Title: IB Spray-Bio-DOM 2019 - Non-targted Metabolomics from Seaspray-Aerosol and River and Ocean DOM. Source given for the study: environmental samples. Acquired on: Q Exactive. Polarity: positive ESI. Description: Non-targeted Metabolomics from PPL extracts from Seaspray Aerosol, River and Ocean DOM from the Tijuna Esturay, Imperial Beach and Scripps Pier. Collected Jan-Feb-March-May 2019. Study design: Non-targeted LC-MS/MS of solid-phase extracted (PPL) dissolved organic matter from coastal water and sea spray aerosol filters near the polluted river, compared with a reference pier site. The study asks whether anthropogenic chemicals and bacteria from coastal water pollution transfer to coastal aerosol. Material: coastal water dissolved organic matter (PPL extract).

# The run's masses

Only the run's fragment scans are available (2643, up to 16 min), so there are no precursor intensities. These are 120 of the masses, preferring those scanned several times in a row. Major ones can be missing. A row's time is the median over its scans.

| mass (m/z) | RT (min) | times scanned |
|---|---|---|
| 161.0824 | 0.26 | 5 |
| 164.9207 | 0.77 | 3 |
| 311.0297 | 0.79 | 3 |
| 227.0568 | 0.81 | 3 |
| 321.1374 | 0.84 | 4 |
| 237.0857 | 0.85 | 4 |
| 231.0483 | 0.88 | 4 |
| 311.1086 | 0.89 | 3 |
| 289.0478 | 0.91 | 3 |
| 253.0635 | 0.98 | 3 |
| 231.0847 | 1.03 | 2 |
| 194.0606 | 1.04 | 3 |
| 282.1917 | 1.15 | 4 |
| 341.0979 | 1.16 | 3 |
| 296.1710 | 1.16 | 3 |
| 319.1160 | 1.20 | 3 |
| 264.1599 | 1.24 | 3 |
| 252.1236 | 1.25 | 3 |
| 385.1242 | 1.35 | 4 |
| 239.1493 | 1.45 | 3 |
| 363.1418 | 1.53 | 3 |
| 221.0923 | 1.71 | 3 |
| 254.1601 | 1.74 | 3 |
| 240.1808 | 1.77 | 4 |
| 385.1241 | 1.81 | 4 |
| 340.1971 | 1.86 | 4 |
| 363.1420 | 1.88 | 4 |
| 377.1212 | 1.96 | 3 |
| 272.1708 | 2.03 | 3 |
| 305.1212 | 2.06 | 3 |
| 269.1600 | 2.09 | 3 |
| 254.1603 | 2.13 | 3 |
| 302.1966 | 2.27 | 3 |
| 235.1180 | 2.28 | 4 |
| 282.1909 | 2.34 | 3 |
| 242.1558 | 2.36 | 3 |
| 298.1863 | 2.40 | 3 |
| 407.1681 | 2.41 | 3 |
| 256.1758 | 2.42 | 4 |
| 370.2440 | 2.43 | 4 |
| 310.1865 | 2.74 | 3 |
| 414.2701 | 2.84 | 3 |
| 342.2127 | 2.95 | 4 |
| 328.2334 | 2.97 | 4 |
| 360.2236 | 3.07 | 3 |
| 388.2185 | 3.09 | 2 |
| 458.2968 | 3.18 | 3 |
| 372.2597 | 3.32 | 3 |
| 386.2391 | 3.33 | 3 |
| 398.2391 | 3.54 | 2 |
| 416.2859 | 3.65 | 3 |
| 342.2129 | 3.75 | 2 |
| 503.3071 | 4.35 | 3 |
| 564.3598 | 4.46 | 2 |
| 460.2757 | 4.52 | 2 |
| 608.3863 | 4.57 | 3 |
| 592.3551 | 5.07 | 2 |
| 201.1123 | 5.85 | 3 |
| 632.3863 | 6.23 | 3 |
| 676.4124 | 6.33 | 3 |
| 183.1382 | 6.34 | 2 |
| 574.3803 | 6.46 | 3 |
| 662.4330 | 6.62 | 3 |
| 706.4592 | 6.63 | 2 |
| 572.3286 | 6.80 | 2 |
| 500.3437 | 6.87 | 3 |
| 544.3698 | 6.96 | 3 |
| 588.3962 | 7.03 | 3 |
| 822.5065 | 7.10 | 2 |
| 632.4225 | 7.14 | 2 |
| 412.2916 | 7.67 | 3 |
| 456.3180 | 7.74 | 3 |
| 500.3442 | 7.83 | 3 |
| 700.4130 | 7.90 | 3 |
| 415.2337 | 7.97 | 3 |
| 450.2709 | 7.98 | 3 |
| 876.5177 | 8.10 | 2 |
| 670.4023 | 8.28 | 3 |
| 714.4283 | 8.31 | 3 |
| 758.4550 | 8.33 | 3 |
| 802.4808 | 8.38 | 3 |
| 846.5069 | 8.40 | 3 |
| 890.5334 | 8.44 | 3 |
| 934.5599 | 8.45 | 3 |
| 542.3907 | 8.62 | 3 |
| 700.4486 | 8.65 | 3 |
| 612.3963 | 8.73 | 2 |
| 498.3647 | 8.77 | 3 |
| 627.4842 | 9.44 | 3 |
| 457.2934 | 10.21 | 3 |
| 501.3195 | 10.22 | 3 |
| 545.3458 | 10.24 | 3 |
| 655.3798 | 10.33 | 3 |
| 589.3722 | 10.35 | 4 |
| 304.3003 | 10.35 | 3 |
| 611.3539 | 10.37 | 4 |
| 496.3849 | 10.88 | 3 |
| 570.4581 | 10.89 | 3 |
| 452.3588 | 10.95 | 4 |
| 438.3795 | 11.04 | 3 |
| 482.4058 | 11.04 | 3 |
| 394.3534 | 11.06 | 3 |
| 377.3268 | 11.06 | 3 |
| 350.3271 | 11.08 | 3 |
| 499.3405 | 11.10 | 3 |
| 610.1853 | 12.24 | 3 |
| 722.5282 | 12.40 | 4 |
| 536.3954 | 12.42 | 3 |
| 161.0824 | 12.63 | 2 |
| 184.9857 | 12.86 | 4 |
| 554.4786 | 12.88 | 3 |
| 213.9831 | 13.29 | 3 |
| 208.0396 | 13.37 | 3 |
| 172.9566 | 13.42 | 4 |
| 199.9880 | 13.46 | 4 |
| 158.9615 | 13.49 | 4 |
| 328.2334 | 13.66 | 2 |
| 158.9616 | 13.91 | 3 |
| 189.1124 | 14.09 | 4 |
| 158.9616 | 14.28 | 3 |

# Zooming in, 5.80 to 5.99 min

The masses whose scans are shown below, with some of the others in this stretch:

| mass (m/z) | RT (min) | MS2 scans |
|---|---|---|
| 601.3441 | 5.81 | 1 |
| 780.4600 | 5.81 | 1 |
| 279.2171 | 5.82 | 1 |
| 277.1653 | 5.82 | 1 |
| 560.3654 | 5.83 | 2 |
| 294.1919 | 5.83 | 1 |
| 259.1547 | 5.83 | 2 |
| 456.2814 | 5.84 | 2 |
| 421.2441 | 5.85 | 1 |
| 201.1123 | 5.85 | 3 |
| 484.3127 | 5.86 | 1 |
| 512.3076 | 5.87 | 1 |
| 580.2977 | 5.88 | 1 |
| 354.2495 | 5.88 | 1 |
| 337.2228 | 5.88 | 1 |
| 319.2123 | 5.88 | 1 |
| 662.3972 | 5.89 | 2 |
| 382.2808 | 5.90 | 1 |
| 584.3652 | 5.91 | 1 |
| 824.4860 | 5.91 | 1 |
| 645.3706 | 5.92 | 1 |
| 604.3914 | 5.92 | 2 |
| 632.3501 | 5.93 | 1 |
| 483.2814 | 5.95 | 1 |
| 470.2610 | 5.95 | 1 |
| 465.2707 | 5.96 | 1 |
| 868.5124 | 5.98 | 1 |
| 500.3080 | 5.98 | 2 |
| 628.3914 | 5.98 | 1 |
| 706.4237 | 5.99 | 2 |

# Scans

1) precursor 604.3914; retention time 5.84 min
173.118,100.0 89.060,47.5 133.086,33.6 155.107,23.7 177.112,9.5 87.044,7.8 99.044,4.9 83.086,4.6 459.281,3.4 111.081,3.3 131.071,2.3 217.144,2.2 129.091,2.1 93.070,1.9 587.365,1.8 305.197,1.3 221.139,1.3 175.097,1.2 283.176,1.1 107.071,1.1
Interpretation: C27H58NO13+; most likely C27H54O13 as [M+NH4]+. No structure assigned.
Assigned peaks: 83.086 C6H11+; 87.044 C4H7O2+; 89.060 C4H9O2+; 99.044 C5H7O2+; 155.107 C9H15O2+; 173.118 C9H17O3+

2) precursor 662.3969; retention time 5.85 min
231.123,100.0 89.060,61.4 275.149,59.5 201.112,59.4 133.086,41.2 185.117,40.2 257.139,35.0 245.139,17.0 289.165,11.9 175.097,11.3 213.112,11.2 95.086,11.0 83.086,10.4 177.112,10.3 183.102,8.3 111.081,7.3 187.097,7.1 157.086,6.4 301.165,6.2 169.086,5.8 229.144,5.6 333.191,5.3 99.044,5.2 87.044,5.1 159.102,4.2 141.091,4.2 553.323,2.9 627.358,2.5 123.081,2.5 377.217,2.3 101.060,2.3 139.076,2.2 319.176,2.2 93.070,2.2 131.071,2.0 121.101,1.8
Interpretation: C29H60NO15+; most likely C29H56O15 as [M+NH4]+. No structure assigned.
Assigned peaks: 83.086 C6H11+; 87.044 C4H7O2+; 89.060 C4H9O2+; 95.086 C7H11+; 99.044 C5H7O2+; 111.081 C7H11O+; 141.091 C8H13O2+; 157.086 C8H13O3+; 159.102 C8H15O3+; 169.086 C9H13O3+; 175.097 C8H15O4+; 183.102 C10H15O3+; 185.117 C10H17O3+; 187.097 C9H15O4+; 201.112 C10H17O4+; 213.112 C11H17O4+; 229.144 C12H21O4+; 231.123 C11H19O5+; 245.139 C12H21O5+; 257.139 C13H21O5+; 275.149 C13H23O6+; 289.165 C14H25O6+; 301.165 C15H25O6+; 333.191 C16H29O7+

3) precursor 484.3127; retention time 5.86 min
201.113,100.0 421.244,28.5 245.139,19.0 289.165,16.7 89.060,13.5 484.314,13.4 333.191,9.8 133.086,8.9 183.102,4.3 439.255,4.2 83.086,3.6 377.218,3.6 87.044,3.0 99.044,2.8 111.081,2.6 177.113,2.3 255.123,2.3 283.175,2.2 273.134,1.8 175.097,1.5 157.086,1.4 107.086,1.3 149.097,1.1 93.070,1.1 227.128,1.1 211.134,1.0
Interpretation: Tentative composition C22H46NO10+.
Assigned peaks: 89.060 C4H9O2+; 183.102 C10H15O3+; 201.113 C10H17O4+; 245.139 C12H21O5+; 421.244 C20H37O9+; 439.255 C20H39O10+ (C2H7N lost); 484.314 precursor

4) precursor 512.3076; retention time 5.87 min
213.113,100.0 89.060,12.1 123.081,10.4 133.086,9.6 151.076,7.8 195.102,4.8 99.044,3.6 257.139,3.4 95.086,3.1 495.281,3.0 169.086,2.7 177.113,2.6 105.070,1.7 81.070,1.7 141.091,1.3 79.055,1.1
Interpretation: C23H46NO11+; most likely C23H42O11 as [M+NH4]+. No structure assigned.
Assigned peaks: 89.060 C4H9O2+; 123.081 C8H11O+; 151.076 C9H11O2+; 195.102 C11H15O3+; 213.113 C11H17O4+

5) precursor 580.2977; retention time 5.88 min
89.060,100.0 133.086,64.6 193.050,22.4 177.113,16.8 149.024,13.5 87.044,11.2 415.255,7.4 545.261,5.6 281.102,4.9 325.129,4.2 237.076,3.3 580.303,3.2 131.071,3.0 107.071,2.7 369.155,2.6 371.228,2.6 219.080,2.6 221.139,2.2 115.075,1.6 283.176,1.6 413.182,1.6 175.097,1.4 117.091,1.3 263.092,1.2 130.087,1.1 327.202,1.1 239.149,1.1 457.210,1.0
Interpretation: C26H46NO13+; most likely C26H42O13 as [M+NH4]+. No structure assigned. Class: Benzene and substituted derivatives.
Structure candidates for C26H42O13 [M+NH4]+, most likely first: O=C(O)c1ccccc1C(=O)OCCOCCOCCOCCOCCOCCOCCOCCOCCO (in silico) (0.16); something else (0.84)
Assigned peaks: 87.044 C4H7O2+; 89.060 C4H9O2+; 149.024 C8H5O3+; 193.050 C10H9O4+; 281.102 C14H17O6+; 415.255 C18H39O10+; 545.261 C26H41O12+ (H2O + NH3 lost); 580.303 precursor

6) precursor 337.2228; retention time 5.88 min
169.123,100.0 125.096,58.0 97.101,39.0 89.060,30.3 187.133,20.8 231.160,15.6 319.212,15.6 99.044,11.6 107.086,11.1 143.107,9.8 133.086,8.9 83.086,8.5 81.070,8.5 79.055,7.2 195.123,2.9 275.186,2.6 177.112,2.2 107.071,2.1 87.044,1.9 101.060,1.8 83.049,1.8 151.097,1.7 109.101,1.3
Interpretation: Ion formula C16H33O7+; adduct and structure open.
Assigned peaks: 79.055 C6H7+; 81.070 C6H9+; 83.086 C6H11+; 89.060 C4H9O2+; 97.101 C7H13+; 99.044 C5H7O2+; 107.086 C8H11+; 125.096 C8H13O+; 143.107 C8H15O2+; 169.123 C10H17O2+; 187.133 C10H19O3+; 231.160 C12H23O4+; 319.212 C16H31O6+ (H2O lost)

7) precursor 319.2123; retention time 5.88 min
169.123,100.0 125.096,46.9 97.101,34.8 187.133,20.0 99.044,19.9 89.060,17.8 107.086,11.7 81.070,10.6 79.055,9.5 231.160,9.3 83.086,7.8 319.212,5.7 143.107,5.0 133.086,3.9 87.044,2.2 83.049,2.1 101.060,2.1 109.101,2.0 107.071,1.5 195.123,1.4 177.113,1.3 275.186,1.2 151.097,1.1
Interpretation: Ion formula C16H31O6+; adduct and structure open.
Assigned peaks: 79.055 C6H7+; 81.070 C6H9+; 83.086 C6H11+; 89.060 C4H9O2+; 97.101 C7H13+; 99.044 C5H7O2+; 107.086 C8H11+; 125.096 C8H13O+; 143.107 C8H15O2+; 169.123 C10H17O2+; 187.133 C10H19O3+; 231.160 C12H23O4+ (C4H8O2 lost); 319.212 precursor

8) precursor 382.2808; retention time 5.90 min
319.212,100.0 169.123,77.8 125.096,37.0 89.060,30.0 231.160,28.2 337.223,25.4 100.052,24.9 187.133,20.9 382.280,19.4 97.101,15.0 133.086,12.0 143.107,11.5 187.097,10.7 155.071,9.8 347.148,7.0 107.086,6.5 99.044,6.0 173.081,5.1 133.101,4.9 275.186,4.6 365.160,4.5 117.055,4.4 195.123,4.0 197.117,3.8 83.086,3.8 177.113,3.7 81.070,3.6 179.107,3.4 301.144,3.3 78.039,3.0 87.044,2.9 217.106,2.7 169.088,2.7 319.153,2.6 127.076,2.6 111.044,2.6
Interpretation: C18H40NO7+; most likely C18H36O7 as [M+NH4]+. No structure assigned.
Assigned peaks: 89.060 C4H9O2+; 97.101 C7H13+; 99.044 C5H7O2+; 107.086 C8H11+; 117.055 C5H9O3+; 125.096 C8H13O+; 143.107 C8H15O2+; 155.071 C8H11O3+; 169.123 C10H17O2+; 173.081 C8H13O4+; 187.097 C9H15O4+; 187.133 C10H19O3+; 319.212 C16H31O6+; 337.223 C16H33O7+ (C2H7N lost); 382.280 precursor

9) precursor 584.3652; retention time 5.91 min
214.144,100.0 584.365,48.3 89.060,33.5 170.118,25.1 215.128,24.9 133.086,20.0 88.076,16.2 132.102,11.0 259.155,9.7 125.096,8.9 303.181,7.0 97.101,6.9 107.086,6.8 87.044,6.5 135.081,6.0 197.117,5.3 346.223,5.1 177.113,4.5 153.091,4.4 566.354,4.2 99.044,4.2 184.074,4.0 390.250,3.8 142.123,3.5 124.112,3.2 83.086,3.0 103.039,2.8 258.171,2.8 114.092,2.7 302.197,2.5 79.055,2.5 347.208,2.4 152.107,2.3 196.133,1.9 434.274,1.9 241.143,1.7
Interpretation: C27H54NO12+; most likely C27H53NO12 as [M+H]+. No structure assigned.
Assigned peaks: 87.044 C4H7O2+; 88.076 C4H10NO+; 89.060 C4H9O2+; 97.101 C7H13+; 99.044 C5H7O2+; 107.086 C8H11+; 125.096 C8H13O+; 132.102 C6H14NO2+; 135.081 C9H11O+; 153.091 C9H13O2+; 170.118 C9H16NO2+; 197.117 C11H17O3+; 214.144 C11H20NO3+; 215.128 C11H19O4+; 259.155 C13H23O5+; 303.181 C15H27O6+; 346.223 C17H32NO6+; 566.354 C27H52NO11+ (H2O lost); 584.365 precursor

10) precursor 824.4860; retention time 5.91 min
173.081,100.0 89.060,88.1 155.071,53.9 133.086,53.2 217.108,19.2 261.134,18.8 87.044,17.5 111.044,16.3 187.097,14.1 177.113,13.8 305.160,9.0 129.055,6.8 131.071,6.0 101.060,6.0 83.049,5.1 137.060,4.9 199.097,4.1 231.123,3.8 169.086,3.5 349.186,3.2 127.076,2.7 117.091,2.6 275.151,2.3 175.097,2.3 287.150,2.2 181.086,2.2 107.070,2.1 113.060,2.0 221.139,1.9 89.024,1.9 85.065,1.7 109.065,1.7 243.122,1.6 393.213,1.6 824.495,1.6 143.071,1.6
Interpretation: Low-mass fragments fit 173.081 C8H13O4+, 155.071 C8H11O3+, 131.071 C6H11O3+, 129.055 C6H9O3+, 111.044 C6H7O2+, 101.060 C5H9O2+, 89.060 C4H9O2+, 87.044 C4H7O2+, 83.049 C5H7O+. Possible markers: 89.060 (polyethylene glycol unit).

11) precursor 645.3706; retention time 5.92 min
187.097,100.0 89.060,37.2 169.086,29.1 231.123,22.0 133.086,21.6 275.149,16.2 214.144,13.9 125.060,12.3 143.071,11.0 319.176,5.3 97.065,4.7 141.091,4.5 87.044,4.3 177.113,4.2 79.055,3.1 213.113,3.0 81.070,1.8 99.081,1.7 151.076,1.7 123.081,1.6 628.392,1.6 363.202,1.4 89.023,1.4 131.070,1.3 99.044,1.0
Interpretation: Elutes with scan 2, and the two masses fit one molecule, C29H56O15, as [M+NH4]+ there and [M+H]+ here. So this ion is probably C29H57O15+.
Assigned peaks: 87.044 C4H7O2+; 89.060 C4H9O2+; 97.065 C6H9O+; 125.060 C7H9O2+; 141.091 C8H13O2+; 143.071 C7H11O3+; 169.086 C9H13O3+; 187.097 C9H15O4+; 231.123 C11H19O5+; 275.149 C13H23O6+; 319.176 C15H27O7+

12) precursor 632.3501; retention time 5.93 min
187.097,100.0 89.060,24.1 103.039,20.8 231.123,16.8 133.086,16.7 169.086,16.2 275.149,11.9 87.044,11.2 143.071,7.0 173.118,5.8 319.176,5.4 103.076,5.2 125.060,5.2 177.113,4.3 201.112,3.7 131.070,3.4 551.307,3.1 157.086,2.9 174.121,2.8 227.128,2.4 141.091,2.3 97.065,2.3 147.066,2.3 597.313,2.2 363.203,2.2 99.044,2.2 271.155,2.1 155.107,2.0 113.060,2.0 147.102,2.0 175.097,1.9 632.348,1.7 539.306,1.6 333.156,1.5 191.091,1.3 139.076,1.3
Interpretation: Tentative composition C27H54NO15+.
Assigned peaks: 87.044 C4H7O2+; 89.060 C4H9O2+; 103.039 C4H7O3+; 103.076 C5H11O2+; 125.060 C7H9O2+; 143.071 C7H11O3+; 169.086 C9H13O3+; 173.118 C9H17O3+; 187.097 C9H15O4+; 231.123 C11H19O5+; 275.149 C13H23O6+; 319.176 C15H27O7+; 632.348 precursor

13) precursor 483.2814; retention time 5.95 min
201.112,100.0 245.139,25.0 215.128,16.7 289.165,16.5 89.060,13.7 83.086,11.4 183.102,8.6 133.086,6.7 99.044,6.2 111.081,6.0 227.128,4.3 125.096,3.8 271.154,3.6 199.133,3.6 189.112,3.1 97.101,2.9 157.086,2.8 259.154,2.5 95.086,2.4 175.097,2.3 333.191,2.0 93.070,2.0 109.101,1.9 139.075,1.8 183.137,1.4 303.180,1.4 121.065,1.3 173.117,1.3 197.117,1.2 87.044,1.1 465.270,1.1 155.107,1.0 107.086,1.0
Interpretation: C22H43O11+; most likely C22H42O11 as [M+H]+. No structure assigned.
Assigned peaks: 83.086 C6H11+; 89.060 C4H9O2+; 99.044 C5H7O2+; 111.081 C7H11O+; 183.102 C10H15O3+; 201.112 C10H17O4+; 215.128 C11H19O4+; 227.128 C12H19O4+; 245.139 C12H21O5+; 289.165 C14H25O6+

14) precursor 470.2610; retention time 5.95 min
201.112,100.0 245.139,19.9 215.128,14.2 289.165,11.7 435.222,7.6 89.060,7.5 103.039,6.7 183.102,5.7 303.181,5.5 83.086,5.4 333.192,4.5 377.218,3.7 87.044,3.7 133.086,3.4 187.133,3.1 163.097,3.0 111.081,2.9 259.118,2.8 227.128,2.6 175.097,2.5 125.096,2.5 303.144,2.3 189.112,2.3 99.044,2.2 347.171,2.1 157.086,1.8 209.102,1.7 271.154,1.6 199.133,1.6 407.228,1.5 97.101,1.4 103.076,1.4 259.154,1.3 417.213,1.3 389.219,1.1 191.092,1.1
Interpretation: Tentative composition C21H36N5O7+. This spectrum alone may not be enough to confirm it.
Assigned peaks: 83.086 C6H11+; 89.060 C4H9O2+; 103.039 C4H7O3+; 183.102 C10H15O3+; 201.112 C10H17O4+; 215.128 C11H19O4+; 245.139 C12H21O5+; 289.165 C14H25O6+; 303.181 C15H27O6+; 333.192 C16H29O7+

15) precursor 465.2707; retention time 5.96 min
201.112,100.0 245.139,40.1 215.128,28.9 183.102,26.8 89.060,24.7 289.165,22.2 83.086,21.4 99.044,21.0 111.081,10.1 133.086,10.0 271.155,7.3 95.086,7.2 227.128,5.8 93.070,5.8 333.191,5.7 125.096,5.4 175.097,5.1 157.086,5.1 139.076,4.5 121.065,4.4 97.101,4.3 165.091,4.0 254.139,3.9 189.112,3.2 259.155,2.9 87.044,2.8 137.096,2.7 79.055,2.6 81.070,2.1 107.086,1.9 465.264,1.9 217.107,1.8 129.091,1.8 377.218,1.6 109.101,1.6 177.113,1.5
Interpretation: Elutes with scan 13, and the two masses fit one molecule, C22H42O11, as [M+H]+ there and [M+H-H2O]+ here. The ion is then C22H41O10+.
Structure candidates for C22H40O10 [M+H]+, most likely first: O=C1CCCCCCC(=O)OCCOCCOCCOCCOCCOCCOCCO1 (in silico) (0.10); something else (0.90)
Assigned peaks: 83.086 C6H11+; 89.060 C4H9O2+; 93.070 C7H9+; 95.086 C7H11+; 97.101 C7H13+; 99.044 C5H7O2+; 111.081 C7H11O+; 121.065 C8H9O+; 125.096 C8H13O+; 139.076 C8H11O2+; 157.086 C8H13O3+; 175.097 C8H15O4+; 183.102 C10H15O3+; 201.112 C10H17O4+; 215.128 C11H19O4+; 227.128 C12H19O4+; 245.139 C12H21O5+; 271.155 C14H23O5+; 289.165 C14H25O6+; 333.191 C16H29O7+

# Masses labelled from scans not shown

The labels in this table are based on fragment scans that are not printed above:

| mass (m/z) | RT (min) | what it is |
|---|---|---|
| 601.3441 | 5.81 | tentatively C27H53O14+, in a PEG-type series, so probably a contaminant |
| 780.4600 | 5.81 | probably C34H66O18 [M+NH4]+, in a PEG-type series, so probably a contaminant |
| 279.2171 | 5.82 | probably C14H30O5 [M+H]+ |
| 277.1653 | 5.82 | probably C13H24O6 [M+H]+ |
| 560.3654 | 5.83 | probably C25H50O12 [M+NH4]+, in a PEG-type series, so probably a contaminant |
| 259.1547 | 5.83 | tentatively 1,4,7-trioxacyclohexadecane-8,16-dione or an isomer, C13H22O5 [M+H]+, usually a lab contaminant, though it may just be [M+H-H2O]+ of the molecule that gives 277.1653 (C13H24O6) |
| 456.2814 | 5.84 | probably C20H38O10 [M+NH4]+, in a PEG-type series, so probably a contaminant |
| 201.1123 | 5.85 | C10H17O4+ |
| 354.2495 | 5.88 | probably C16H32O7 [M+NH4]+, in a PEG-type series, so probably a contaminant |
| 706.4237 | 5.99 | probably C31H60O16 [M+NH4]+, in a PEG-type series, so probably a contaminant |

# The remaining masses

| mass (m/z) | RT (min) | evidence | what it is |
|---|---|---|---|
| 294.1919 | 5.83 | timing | probably [M+NH4]+ of the molecule that gives 277.1653 (C13H24O6) |
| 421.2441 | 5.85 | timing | probably [M+H-H2O]+ of the molecule that gives 456.2814 (C20H38O10), in a PEG-type series, so probably a contaminant |
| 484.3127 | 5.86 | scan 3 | tentatively C22H46NO10+, in a PEG-type series, so probably a contaminant |
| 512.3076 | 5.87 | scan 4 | probably C23H42O11 [M+NH4]+ |
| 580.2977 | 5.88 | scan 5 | probably C26H42O13 [M+NH4]+ |
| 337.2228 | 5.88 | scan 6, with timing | probably [M+H]+ of the molecule that gives 354.2495 (C16H32O7), in a PEG-type series, so probably a contaminant |
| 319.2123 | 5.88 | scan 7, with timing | probably [M+H-H2O]+ of the molecule that gives 354.2495 (C16H32O7), in a PEG-type series, so probably a contaminant |
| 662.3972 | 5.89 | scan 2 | probably C29H56O15 [M+NH4]+, in a PEG-type series, so probably a contaminant |
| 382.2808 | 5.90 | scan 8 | probably C18H36O7 [M+NH4]+ |
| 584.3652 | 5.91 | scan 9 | probably C27H53NO12 [M+H]+, in a PEG-type series, so probably a contaminant |
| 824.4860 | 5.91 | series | probably an ethoxylated polymer, one of a series 44.026 Da apart in neutral mass |
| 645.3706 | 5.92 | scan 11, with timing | probably [M+H]+ of the molecule that gives 662.3972 (C29H56O15), in a PEG-type series, so probably a contaminant |
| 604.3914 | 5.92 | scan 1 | probably C27H54O13 [M+NH4]+, in a PEG-type series, so probably a contaminant |
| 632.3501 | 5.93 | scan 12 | tentatively C27H54NO15+ |
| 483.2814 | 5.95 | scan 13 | probably C22H42O11 [M+H]+, in a PEG-type series, so probably a contaminant |
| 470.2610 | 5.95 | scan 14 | tentatively C21H36N5O7+ |
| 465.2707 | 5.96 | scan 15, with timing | probably [M+H-H2O]+ of the molecule that gives 483.2814 (C22H42O11), in a PEG-type series, so probably a contaminant |
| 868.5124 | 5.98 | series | probably an ethoxylated polymer, one of a series 44.026 Da apart in neutral mass |
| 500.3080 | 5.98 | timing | probably [M+NH4]+ of the molecule that gives 483.2814 (C22H42O11), in a PEG-type series, so probably a contaminant |
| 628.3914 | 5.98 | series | probably an ethoxylated polymer, one of a series 44.026 Da apart in neutral mass |

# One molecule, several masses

- At 5.82 min, 2 masses probably come from one molecule, C13H24O6: 277.1653 [M+H]+ and 294.1919 [M+NH4]+.
- At 5.84 min, 2 masses probably come from one molecule, C20H38O10, in a PEG-type series, so probably a contaminant: 456.2814 [M+NH4]+ and 421.2441 [M+H-H2O]+.
- At 5.88 min, 3 masses probably come from one molecule, C16H32O7, in a PEG-type series, so probably a contaminant: 354.2495 [M+NH4]+, 337.2228 [M+H]+ and 319.2123 [M+H-H2O]+.
- At 5.89 min, 2 masses probably come from one molecule, C29H56O15, in a PEG-type series, so probably a contaminant: 662.3972 [M+NH4]+ and 645.3706 [M+H]+.
- At 5.95 min, 3 masses probably come from one molecule, C22H42O11, in a PEG-type series, so probably a contaminant: 483.2814 [M+H]+, 500.3080 [M+NH4]+ and 465.2707 [M+H-H2O]+.